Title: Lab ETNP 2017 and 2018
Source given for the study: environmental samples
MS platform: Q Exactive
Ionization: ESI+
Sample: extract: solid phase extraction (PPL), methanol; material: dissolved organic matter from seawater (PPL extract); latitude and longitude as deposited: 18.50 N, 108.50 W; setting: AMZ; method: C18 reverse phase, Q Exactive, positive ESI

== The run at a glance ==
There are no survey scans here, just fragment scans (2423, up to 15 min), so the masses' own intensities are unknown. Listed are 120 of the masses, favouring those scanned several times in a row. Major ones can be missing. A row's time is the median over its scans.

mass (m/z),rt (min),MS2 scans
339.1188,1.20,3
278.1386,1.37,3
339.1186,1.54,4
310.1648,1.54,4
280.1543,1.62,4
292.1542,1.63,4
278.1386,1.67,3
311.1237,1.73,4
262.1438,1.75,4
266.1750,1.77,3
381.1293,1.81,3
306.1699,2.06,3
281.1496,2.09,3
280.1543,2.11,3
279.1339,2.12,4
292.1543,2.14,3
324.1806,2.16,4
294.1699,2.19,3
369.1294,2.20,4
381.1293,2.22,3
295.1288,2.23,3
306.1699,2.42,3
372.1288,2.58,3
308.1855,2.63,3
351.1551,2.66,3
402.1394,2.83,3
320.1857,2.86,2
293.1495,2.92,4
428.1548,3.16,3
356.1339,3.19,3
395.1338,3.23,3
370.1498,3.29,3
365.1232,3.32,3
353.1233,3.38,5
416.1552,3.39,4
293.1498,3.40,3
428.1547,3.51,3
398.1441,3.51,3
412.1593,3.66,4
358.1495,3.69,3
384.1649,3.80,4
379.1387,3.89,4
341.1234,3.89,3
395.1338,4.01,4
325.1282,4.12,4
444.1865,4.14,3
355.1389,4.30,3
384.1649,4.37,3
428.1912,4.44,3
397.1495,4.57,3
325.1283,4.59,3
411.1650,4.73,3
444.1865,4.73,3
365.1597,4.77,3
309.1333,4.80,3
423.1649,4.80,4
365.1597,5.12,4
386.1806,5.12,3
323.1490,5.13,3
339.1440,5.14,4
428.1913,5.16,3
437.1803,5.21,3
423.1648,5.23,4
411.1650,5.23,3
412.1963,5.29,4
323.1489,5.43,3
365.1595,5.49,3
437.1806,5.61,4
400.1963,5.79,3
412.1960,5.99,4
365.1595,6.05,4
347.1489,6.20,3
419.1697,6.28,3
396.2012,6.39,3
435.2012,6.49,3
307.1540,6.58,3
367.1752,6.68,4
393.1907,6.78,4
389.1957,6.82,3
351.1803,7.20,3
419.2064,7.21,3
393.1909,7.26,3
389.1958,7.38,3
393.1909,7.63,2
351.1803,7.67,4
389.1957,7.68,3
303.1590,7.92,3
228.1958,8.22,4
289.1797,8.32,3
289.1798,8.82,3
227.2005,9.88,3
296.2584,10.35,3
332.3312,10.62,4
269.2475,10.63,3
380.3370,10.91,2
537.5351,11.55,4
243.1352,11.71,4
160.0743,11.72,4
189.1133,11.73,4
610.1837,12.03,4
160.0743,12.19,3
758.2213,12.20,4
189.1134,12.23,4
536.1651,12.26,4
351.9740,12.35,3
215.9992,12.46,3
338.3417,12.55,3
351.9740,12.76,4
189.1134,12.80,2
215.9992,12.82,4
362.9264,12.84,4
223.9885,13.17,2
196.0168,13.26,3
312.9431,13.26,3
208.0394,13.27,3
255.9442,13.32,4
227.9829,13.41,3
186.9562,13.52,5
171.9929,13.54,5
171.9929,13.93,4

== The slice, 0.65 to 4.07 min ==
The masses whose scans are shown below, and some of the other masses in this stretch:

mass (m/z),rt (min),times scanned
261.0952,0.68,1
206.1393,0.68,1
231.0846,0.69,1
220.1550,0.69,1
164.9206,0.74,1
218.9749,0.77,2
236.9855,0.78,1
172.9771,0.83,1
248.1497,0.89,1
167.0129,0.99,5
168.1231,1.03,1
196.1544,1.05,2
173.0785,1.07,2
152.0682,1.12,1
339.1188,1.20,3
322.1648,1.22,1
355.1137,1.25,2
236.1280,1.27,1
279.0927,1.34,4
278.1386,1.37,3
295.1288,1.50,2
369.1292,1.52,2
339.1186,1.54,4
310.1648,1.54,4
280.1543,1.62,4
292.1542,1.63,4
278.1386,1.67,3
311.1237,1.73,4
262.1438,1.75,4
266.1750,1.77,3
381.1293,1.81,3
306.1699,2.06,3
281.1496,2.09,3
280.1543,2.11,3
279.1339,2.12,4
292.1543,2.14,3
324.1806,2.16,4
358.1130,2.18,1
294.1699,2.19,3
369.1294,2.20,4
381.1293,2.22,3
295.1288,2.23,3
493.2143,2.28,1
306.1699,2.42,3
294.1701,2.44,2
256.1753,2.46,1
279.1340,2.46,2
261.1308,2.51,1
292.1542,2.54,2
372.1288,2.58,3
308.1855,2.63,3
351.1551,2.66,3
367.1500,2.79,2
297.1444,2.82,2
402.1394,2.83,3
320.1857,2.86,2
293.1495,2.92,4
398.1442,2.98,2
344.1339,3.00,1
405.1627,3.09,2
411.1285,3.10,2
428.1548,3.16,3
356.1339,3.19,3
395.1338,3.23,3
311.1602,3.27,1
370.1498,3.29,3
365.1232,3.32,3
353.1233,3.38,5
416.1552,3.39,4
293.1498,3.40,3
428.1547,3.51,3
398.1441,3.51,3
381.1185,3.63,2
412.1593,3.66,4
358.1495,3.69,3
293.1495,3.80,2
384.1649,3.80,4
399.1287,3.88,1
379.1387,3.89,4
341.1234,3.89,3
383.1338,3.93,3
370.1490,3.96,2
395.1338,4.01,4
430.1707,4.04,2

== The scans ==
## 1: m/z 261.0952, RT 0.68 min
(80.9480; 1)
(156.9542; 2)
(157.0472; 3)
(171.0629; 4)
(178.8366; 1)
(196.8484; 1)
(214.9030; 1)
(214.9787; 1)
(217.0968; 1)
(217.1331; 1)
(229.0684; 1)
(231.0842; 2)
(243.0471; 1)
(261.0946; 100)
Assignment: Neutral losses: CH2O to 231.0842, CH4O to 229.0684. No confident formula. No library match.

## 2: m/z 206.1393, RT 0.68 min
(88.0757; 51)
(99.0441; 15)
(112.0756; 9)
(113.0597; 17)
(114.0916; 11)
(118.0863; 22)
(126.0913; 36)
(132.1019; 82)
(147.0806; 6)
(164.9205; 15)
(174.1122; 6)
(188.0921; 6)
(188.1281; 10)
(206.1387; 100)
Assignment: Ion C9H20NO4+, likely [M+H]+ of C9H19NO4; structure open.
Peaks:
  m/z 88.0757 C4H10NO+ loss of C5H10O3
  m/z 99.0441 C5H7O2+
  m/z 112.0756 C6H10NO+
  m/z 113.0597 C6H9O2+
  m/z 114.0916 C6H12NO+ loss of C3H8O3
  m/z 118.0863 C5H12NO2+ loss of C4H8O2
  m/z 126.0913 C7H12NO+
  m/z 132.1019 C6H14NO2+ loss of C3H6O2
  m/z 174.1122 C8H16NO3+ loss of CH4O
  m/z 188.1281 C9H18NO3+ loss of H2O
  m/z 206.1387 precursor

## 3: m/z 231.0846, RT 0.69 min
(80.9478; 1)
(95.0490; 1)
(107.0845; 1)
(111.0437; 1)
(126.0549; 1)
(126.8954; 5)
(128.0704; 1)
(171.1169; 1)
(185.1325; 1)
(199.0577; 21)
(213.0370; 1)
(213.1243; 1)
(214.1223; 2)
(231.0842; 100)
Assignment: Best ion formula, uncertain: C8H16NaO6+.
Peaks:
  m/z 111.0437 C6H7O2+
  m/z 199.0577 C7H12NaO5+ loss of CH4O
  m/z 231.0842 precursor

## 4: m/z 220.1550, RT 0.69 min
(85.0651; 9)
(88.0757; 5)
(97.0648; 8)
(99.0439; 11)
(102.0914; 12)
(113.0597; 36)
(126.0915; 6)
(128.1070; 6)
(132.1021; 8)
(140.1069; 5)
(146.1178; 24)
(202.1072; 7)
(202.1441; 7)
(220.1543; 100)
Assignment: Ion C10H22NO4+, likely [M+H]+ of C10H21NO4; structure open.
Peaks:
  m/z 85.0651 C5H9O+ loss of C5H13NO3
  m/z 88.0757 C4H10NO+ loss of C6H12O3
  m/z 97.0648 C6H9O+
  m/z 99.0439 C5H7O2+
  m/z 102.0914 C5H12NO+ loss of C5H10O3
  m/z 113.0597 C6H9O2+
  m/z 126.0915 C7H12NO+
  m/z 128.1070 C7H14NO+ loss of C3H8O3
  m/z 132.1021 C6H14NO2+ loss of C4H8O2
  m/z 140.1069 C8H14NO+
  m/z 146.1178 C7H16NO2+ loss of C3H6O2
  m/z 202.1441 C10H20NO3+ loss of H2O
  m/z 220.1543 precursor

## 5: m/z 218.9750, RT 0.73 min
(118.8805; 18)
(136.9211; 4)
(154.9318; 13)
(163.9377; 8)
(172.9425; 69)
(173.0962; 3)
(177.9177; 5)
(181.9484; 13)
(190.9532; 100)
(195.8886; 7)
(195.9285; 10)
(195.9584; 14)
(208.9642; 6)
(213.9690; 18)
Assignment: Likely inorganic or metal-containing ion.

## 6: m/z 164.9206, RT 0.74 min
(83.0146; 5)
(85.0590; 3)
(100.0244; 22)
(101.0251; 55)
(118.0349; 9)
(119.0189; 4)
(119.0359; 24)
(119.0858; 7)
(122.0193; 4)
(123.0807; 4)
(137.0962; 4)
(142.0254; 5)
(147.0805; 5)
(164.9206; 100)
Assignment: No confident formula. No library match.

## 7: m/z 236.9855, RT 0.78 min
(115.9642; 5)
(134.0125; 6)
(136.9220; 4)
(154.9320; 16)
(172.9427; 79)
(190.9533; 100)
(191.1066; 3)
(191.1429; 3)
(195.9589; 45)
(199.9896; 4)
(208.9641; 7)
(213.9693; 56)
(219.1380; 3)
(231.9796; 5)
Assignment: Likely inorganic or metal-containing ion.

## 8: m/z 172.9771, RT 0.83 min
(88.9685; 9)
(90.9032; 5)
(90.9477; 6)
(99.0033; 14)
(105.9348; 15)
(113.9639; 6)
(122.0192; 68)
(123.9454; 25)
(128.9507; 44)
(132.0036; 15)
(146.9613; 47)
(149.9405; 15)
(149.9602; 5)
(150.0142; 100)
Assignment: Likely inorganic or metal-containing ion.

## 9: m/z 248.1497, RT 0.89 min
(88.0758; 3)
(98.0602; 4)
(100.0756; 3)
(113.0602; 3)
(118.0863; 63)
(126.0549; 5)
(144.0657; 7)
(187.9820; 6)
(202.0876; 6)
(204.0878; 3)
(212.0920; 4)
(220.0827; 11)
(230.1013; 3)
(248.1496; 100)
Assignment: Tentative formulas, best first: C11H22NO5+, score 0.70. If right, neutral C11H21NO5, [M+H]+. If C11H22NO5+: peaks explained: 144.0657 C6H10NO3+, 126.0549 C6H8NO2+, 118.0863 C5H12NO2+, 113.0602 C6H9O2+, 100.0756 C5H10NO+, 98.0602 C5H8NO+, 88.0758 C4H10NO+. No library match.

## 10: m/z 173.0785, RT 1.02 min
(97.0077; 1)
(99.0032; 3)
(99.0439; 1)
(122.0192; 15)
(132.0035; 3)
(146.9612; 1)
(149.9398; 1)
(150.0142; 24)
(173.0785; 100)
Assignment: Best ion formula, uncertain: C6H14NaO4+. A better scan would help confirm this.

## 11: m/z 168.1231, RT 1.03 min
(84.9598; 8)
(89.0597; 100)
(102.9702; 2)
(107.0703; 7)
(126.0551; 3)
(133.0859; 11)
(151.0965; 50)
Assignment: [M+NH4]+ of C6H14O4, probably Triethylene glycol, OCCOCCOCCO.
Candidates for C6H14O4 [M+NH4]+, with the chance of each:
  0.81 Triethylene glycol, OCCOCCOCCO
  0.19 other
Peaks:
  m/z 89.0597 C4H9O2+ (*CCOCCO)
  m/z 107.0703 C4H11O3+ (*OCCOCCO)
  m/z 133.0859 C6H13O3+ loss of H2O + NH3
  m/z 151.0965 C6H15O4+ loss of NH3

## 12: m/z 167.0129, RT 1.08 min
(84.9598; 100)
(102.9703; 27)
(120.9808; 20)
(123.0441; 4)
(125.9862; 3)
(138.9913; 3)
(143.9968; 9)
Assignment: Likely inorganic or metal-containing ion.

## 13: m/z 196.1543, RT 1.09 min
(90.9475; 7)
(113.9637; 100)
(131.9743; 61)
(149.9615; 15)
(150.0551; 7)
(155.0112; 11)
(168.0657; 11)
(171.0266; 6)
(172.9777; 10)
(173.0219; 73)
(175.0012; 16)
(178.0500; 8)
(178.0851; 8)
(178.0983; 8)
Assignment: Likely inorganic or metal-containing ion. A better scan would help confirm this.

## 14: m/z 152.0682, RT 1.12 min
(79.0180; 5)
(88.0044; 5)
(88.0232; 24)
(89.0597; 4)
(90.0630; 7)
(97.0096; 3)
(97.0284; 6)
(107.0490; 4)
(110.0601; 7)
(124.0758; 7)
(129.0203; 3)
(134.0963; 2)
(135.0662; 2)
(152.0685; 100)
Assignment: Ion formula C6H11NNaO2+; adduct and structure open. This ion alone may not settle the call.

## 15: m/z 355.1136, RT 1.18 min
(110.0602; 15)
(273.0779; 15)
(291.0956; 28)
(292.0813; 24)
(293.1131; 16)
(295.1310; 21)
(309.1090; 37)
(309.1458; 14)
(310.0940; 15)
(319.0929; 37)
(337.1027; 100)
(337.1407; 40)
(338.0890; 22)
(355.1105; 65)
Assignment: Ion C15H19N2O8+, likely [M+H]+ of C15H18N2O8; structure open.
Peaks:
  m/z 110.0602 C6H8NO+
  m/z 291.0956 C11H17NO8+•
  m/z 292.0813 C14H14NO6+ loss of CH5NO2
  m/z 293.1131 C14H17N2O5+ loss of CH2O3
  m/z 309.1090 C14H17N2O6+ loss of CH2O2
  m/z 319.0929 C15H15N2O6+ loss of 2 H2O
  m/z 337.1027 C15H17N2O7+ loss of H2O
  m/z 355.1105 precursor

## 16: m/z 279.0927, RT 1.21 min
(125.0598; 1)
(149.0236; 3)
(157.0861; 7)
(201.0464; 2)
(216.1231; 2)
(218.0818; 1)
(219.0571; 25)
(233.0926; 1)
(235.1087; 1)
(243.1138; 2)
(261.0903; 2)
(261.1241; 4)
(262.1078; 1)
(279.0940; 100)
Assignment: Ion formula C18H16OP+; adduct and structure open.

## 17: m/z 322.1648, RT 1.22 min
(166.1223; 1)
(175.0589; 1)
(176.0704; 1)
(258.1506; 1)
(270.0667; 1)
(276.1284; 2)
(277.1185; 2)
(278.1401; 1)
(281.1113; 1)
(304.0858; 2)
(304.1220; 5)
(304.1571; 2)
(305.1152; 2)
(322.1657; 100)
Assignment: Best ion formula, uncertain: C17H24NO5+. A better scan would help confirm this.

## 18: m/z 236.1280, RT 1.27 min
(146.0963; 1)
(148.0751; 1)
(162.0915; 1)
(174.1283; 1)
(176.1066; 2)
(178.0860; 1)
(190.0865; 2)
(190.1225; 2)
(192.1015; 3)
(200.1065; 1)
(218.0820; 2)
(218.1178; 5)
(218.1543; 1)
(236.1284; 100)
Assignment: Ion C13H18NO3+, likely [M+H]+ of C13H17NO3; structure open.
Candidates for C13H17NO3 [M+H]+, with the chance of each:
  0.16 Virosine B, O=C1C=C2CC3C(O)CC2(O1)C1CCCCN31
  0.04 O=C1C=C2CC(O)C3CC2(O1)C1CCCCN31
  0.03 O=C1C=C2C(O)CC3CC2(O1)C1CCCCN31
  0.77 other
Peaks:
  m/z 146.0963 C10H12N+ loss of C3H6O3
  m/z 148.0751 C9H10NO+ loss of C4H8O2
  m/z 162.0915 C10H12NO+ loss of C3H6O2
  m/z 174.1283 C12H16N+ loss of CH2O3
  m/z 176.1066 C11H14NO+ loss of C2H4O2
  m/z 178.0860 C10H12NO2+ loss of C3H6O
  m/z 190.0865 C11H12NO2+ loss of C2H6O
  m/z 190.1225 C12H16NO+ loss of CH2O2
  m/z 192.1015 C11H14NO2+ loss of C2H4O
  m/z 200.1065 C13H14NO+ loss of 2 H2O
  m/z 218.1178 C13H16NO2+ loss of H2O
  m/z 236.1284 precursor

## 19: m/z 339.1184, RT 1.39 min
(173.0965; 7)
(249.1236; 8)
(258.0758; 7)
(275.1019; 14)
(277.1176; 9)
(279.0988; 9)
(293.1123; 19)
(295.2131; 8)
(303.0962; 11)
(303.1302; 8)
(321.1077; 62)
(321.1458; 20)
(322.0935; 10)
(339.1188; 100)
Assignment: Ion C15H19N2O7+, likely [M+H]+ of C15H18N2O7; structure open.
Peaks:
  m/z 173.0965 C12H13O+ loss of C3H6N2O6
  m/z 249.1236 C13H17N2O3+ loss of C2H2O4
  m/z 258.0758 C14H12NO4+
  m/z 275.1019 C14H15N2O4+ loss of CH2O2 + H2O
  m/z 277.1176 C14H17N2O4+ loss of CH2O3
  m/z 293.1123 C14H17N2O5+ loss of CH2O2
  m/z 321.1077 C15H17N2O6+ loss of H2O
  m/z 339.1188 precursor

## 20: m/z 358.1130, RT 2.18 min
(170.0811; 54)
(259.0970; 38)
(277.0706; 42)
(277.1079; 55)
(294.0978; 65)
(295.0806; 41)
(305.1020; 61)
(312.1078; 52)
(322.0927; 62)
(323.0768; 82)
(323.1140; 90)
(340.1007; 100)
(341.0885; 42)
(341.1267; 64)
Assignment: Best ion formula, uncertain: C15H20NO9+.
Peaks:
  m/z 170.0811 C8H12NO3+ loss of C7H8O6
  m/z 277.0706 C14H13O6+
  m/z 294.0978 C14H16NO6+ loss of CH2O2 + H2O
  m/z 295.0806 C14H15O7+ loss of CH5NO2
  m/z 312.1078 C14H18NO7+ loss of CH2O2
  m/z 322.0927 C15H16NO7+ loss of 2 H2O
  m/z 323.0768 C15H15O8+ loss of H2O + NH3

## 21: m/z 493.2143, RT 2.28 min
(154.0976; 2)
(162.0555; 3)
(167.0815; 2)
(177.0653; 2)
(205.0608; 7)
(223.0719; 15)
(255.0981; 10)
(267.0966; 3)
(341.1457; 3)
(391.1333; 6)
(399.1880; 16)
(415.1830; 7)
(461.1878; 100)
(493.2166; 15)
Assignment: Neutral losses: CH4O to 461.1878. Tentative formulas, best first: C19H33N4O11+, score 0.29. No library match.

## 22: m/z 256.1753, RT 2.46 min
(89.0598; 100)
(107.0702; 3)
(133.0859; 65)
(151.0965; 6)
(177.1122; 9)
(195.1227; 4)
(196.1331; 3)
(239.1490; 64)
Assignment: [M+NH4]+ of C10H22O6: pentaethylene glycol, OCCOCCOCCOCCOCCO. Class: Organooxygen compounds.
Candidates for C10H22O6 [M+NH4]+, with the chance of each:
  0.91 pentaethylene glycol, OCCOCCOCCOCCOCCO
  0.09 other
Peaks:
  m/z 89.0598 C4H9O2+ (*CCOCCO)
  m/z 133.0859 C6H13O3+ (*CCOCCOCCO)
  m/z 151.0965 C6H15O4+ (*OCCOCCOCCO)
  m/z 177.1122 C8H17O4+ (*CCOCCOCCOCCO)
  m/z 195.1227 C8H19O5+ (*OCCOCCOCCOCCO)
  m/z 239.1490 C10H23O6+ loss of NH3

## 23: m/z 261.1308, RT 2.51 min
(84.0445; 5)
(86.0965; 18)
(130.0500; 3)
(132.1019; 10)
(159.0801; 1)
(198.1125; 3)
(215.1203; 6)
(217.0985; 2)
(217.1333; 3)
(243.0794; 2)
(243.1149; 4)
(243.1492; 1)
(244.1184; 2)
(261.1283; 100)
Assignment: Appears at about the same time as scan 22, and together they fit one molecule, C10H22O6, as [M+NH4]+ there and [M+Na]+ here. Going by this scan only: Small ions: 159.0801 C11H11O+, 132.1019 C6H14NO2+, 86.0965 C5H12N+, 84.0445 C4H6NO+. Commonly read as 86.0965 (leucine or isoleucine immonium), 84.0445 (glutamate or glutamine fragment), though other structures fit. No confident formula. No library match.

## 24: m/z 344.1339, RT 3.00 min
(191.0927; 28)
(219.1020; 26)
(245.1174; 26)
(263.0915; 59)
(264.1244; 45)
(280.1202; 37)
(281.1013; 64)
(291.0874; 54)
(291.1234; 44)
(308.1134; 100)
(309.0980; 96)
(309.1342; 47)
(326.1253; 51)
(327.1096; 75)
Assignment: Ion C15H22NO8+, likely [M+H]+ of C15H21NO8; structure open.
Peaks:
  m/z 219.1020 C13H15O3+ loss of C2H7NO5
  m/z 263.0915 C14H15O5+
  m/z 281.1013 C14H17O6+ loss of CH5NO2
  m/z 291.0874 C15H15O6+ loss of 2 H2O + NH3
  m/z 308.1134 C15H18NO6+ loss of 2 H2O
  m/z 309.0980 C15H17O7+ loss of H2O + NH3

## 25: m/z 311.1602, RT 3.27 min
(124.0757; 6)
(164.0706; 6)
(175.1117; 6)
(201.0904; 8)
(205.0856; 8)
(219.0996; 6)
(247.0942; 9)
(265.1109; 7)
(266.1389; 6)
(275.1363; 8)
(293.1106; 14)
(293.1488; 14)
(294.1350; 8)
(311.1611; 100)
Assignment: Best ion formula, uncertain: C15H23N2O5+.
Peaks:
  m/z 124.0757 C7H10NO+ loss of C8H13NO4
  m/z 164.0706 C9H10NO2+ loss of C6H13NO3
  m/z 175.1117 C12H15O+ loss of C3H8N2O4
  m/z 201.0904 C13H13O2+
  m/z 205.0856 C12H13O3+ loss of C3H10N2O2
  m/z 266.1389 C14H20NO4+ loss of CH3NO
  m/z 293.1488 C15H21N2O4+ loss of H2O
  m/z 311.1611 precursor

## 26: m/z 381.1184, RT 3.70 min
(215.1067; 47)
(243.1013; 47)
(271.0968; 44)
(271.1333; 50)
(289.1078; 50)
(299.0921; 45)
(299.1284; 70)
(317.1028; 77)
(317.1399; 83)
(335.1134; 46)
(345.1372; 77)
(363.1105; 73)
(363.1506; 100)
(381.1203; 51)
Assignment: Best ion formula, uncertain: C18H21O9+.
Peaks:
  m/z 215.1067 C14H15O2+ loss of C4H6O7
  m/z 243.1013 C15H15O3+ loss of C3H6O6
  m/z 271.0968 C16H15O4+ loss of C2H6O5
  m/z 289.1078 C16H17O5+ loss of C2H4O4
  m/z 299.0921 C17H15O5+
  m/z 317.1028 C17H17O6+ loss of CH2O2 + H2O
  m/z 335.1134 C17H19O7+ loss of CH2O2
  m/z 381.1203 precursor

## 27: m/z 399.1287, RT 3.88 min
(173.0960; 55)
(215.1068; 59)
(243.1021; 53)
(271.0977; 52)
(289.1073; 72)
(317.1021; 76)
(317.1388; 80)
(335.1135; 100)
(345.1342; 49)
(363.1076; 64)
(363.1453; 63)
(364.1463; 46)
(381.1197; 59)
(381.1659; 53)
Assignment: Probably not a sample metabolite as such: calcium adduct ion, CaC15H28O8Na+.

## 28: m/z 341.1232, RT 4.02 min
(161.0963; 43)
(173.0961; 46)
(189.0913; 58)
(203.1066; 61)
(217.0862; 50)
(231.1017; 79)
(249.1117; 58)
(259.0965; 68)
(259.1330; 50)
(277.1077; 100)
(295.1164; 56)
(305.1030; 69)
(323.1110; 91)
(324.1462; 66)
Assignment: Ion C16H21O8+, likely [M+H]+ of C16H20O8; structure open.
Peaks:
  m/z 161.0963 C11H13O+ loss of C5H8O7
  m/z 173.0961 C12H13O+ loss of C4H8O7
  m/z 189.0913 C12H13O2+ loss of C4H8O6
  m/z 203.1066 C13H15O2+ loss of C3H6O6
  m/z 217.0862 C13H13O3+ loss of C3H8O5
  m/z 231.1017 C14H15O3+ loss of C2H6O5
  m/z 249.1117 C14H17O4+ loss of C2H4O4
  m/z 259.0965 C15H15O4+
  m/z 277.1077 C15H17O5+ loss of CH2O2 + H2O
  m/z 305.1030 C16H17O6+ loss of 2 H2O

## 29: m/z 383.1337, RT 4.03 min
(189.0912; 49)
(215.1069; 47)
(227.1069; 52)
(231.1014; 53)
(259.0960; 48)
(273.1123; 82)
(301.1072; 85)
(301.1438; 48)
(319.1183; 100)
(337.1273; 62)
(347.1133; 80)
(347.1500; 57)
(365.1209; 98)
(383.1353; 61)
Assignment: Ion C18H23O9+, likely [M+H]+ of C18H22O9; structure open.
Peaks:
  m/z 189.0912 C12H13O2+ loss of C6H10O7
  m/z 215.1069 C14H15O2+ loss of C4H8O7
  m/z 227.1069 C15H15O2+ loss of C3H8O7
  m/z 231.1014 C14H15O3+ loss of C4H8O6
  m/z 259.0960 C15H15O4+ loss of C3H8O5
  m/z 273.1123 C16H17O4+ loss of C2H6O5
  m/z 301.1072 C17H17O5+
  m/z 319.1183 C17H19O6+ loss of CH2O2 + H2O
  m/z 337.1273 C17H21O7+ loss of CH2O2
  m/z 347.1133 C18H19O7+ loss of 2 H2O
  m/z 383.1353 precursor

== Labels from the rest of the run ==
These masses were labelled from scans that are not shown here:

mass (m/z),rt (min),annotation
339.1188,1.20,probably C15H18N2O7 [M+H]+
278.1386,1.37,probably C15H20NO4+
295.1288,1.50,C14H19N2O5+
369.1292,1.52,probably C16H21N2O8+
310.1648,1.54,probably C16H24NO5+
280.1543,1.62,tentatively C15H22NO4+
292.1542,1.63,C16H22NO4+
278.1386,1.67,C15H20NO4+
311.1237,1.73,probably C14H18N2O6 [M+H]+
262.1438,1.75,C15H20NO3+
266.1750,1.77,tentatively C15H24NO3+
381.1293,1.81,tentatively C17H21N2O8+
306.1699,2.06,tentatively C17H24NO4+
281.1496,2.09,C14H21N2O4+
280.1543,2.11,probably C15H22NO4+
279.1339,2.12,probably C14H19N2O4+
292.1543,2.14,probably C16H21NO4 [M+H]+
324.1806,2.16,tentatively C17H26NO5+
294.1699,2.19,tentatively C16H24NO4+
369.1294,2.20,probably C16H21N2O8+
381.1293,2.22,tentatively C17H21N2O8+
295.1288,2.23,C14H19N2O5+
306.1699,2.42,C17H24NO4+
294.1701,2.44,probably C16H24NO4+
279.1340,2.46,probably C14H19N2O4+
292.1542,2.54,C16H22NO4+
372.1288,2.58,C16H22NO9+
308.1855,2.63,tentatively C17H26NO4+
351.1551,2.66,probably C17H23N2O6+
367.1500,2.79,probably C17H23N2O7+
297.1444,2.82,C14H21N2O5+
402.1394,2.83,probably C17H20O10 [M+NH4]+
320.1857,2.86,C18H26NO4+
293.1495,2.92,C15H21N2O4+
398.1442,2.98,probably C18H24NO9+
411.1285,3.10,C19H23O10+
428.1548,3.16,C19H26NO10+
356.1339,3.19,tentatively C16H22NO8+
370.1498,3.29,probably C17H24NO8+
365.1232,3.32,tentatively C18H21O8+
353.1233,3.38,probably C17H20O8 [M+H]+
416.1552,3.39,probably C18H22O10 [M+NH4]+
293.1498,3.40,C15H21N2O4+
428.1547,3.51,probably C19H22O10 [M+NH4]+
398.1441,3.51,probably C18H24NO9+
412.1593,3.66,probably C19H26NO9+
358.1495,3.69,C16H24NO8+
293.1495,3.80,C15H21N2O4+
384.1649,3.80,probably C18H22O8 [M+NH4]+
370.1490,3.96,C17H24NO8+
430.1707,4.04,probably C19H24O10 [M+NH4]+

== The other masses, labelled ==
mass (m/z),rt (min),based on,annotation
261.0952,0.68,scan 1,not assigned
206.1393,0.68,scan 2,probably C9H19NO4 [M+H]+
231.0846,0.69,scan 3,tentatively C8H16NaO6+
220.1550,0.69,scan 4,probably C10H21NO4 [M+H]+
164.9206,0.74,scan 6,not assigned
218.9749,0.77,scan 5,probably an inorganic or metal-containing ion
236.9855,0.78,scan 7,probably an inorganic or metal-containing ion
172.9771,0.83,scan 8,probably an inorganic or metal-containing ion
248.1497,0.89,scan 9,not assigned
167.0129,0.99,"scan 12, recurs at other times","probably an inorganic or metal-containing ion (perhaps background, or a peak's tail)"
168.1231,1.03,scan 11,"likely Triethylene glycol, C6H14O4 [M+NH4]+, usually a lab contaminant"
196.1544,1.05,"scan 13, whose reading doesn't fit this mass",not assigned
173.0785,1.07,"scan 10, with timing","probably [M+Na]+ of the molecule that gives 168.1231 (likely Triethylene glycol), usually a lab contaminant"
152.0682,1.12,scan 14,probably C6H11NNaO2+
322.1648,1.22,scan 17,tentatively C17H24NO5+
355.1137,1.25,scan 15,probably C15H18N2O8 [M+H]+
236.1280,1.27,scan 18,probably C13H17NO3 [M+H]+
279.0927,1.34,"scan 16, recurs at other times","probably C18H16OP+ (perhaps background, or a peak's tail)"
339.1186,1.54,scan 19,probably C15H18N2O7 [M+H]+
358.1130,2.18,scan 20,tentatively C15H20NO9+
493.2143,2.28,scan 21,not assigned
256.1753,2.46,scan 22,"pentaethylene glycol, C10H22O6 [M+NH4]+, usually a lab contaminant"
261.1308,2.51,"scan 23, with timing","probably [M+Na]+ of the molecule that gives 256.1753 (pentaethylene glycol), usually a lab contaminant"
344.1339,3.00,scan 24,probably C15H21NO8 [M+H]+
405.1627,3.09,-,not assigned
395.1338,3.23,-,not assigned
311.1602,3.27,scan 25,tentatively C15H23N2O5+
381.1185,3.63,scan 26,tentatively C18H21O9+
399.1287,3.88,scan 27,probably a calcium adduct ion
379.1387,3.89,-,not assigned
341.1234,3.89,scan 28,probably C16H20O8 [M+H]+
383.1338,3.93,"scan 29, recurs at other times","probably C18H22O9 [M+H]+ (perhaps background, or a peak's tail)"
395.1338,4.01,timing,probably [M+H-H2O]+ of the molecule that gives 430.1707 (C19H24O10)

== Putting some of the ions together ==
- At 1.03 min, 2 masses probably come from one molecule, likely Triethylene glycol (C6H14O4), usually a lab contaminant: 168.1231 [M+NH4]+ and 173.0785 [M+Na]+.
- At 2.46 min, 2 masses probably come from one molecule, pentaethylene glycol (C10H22O6), usually a lab contaminant: 256.1753 [M+NH4]+ and 261.1308 [M+Na]+.
- At 4.04 min, 2 masses probably come from one molecule, C19H24O10: 430.1707 [M+NH4]+ and 395.1338 [M+H-H2O]+.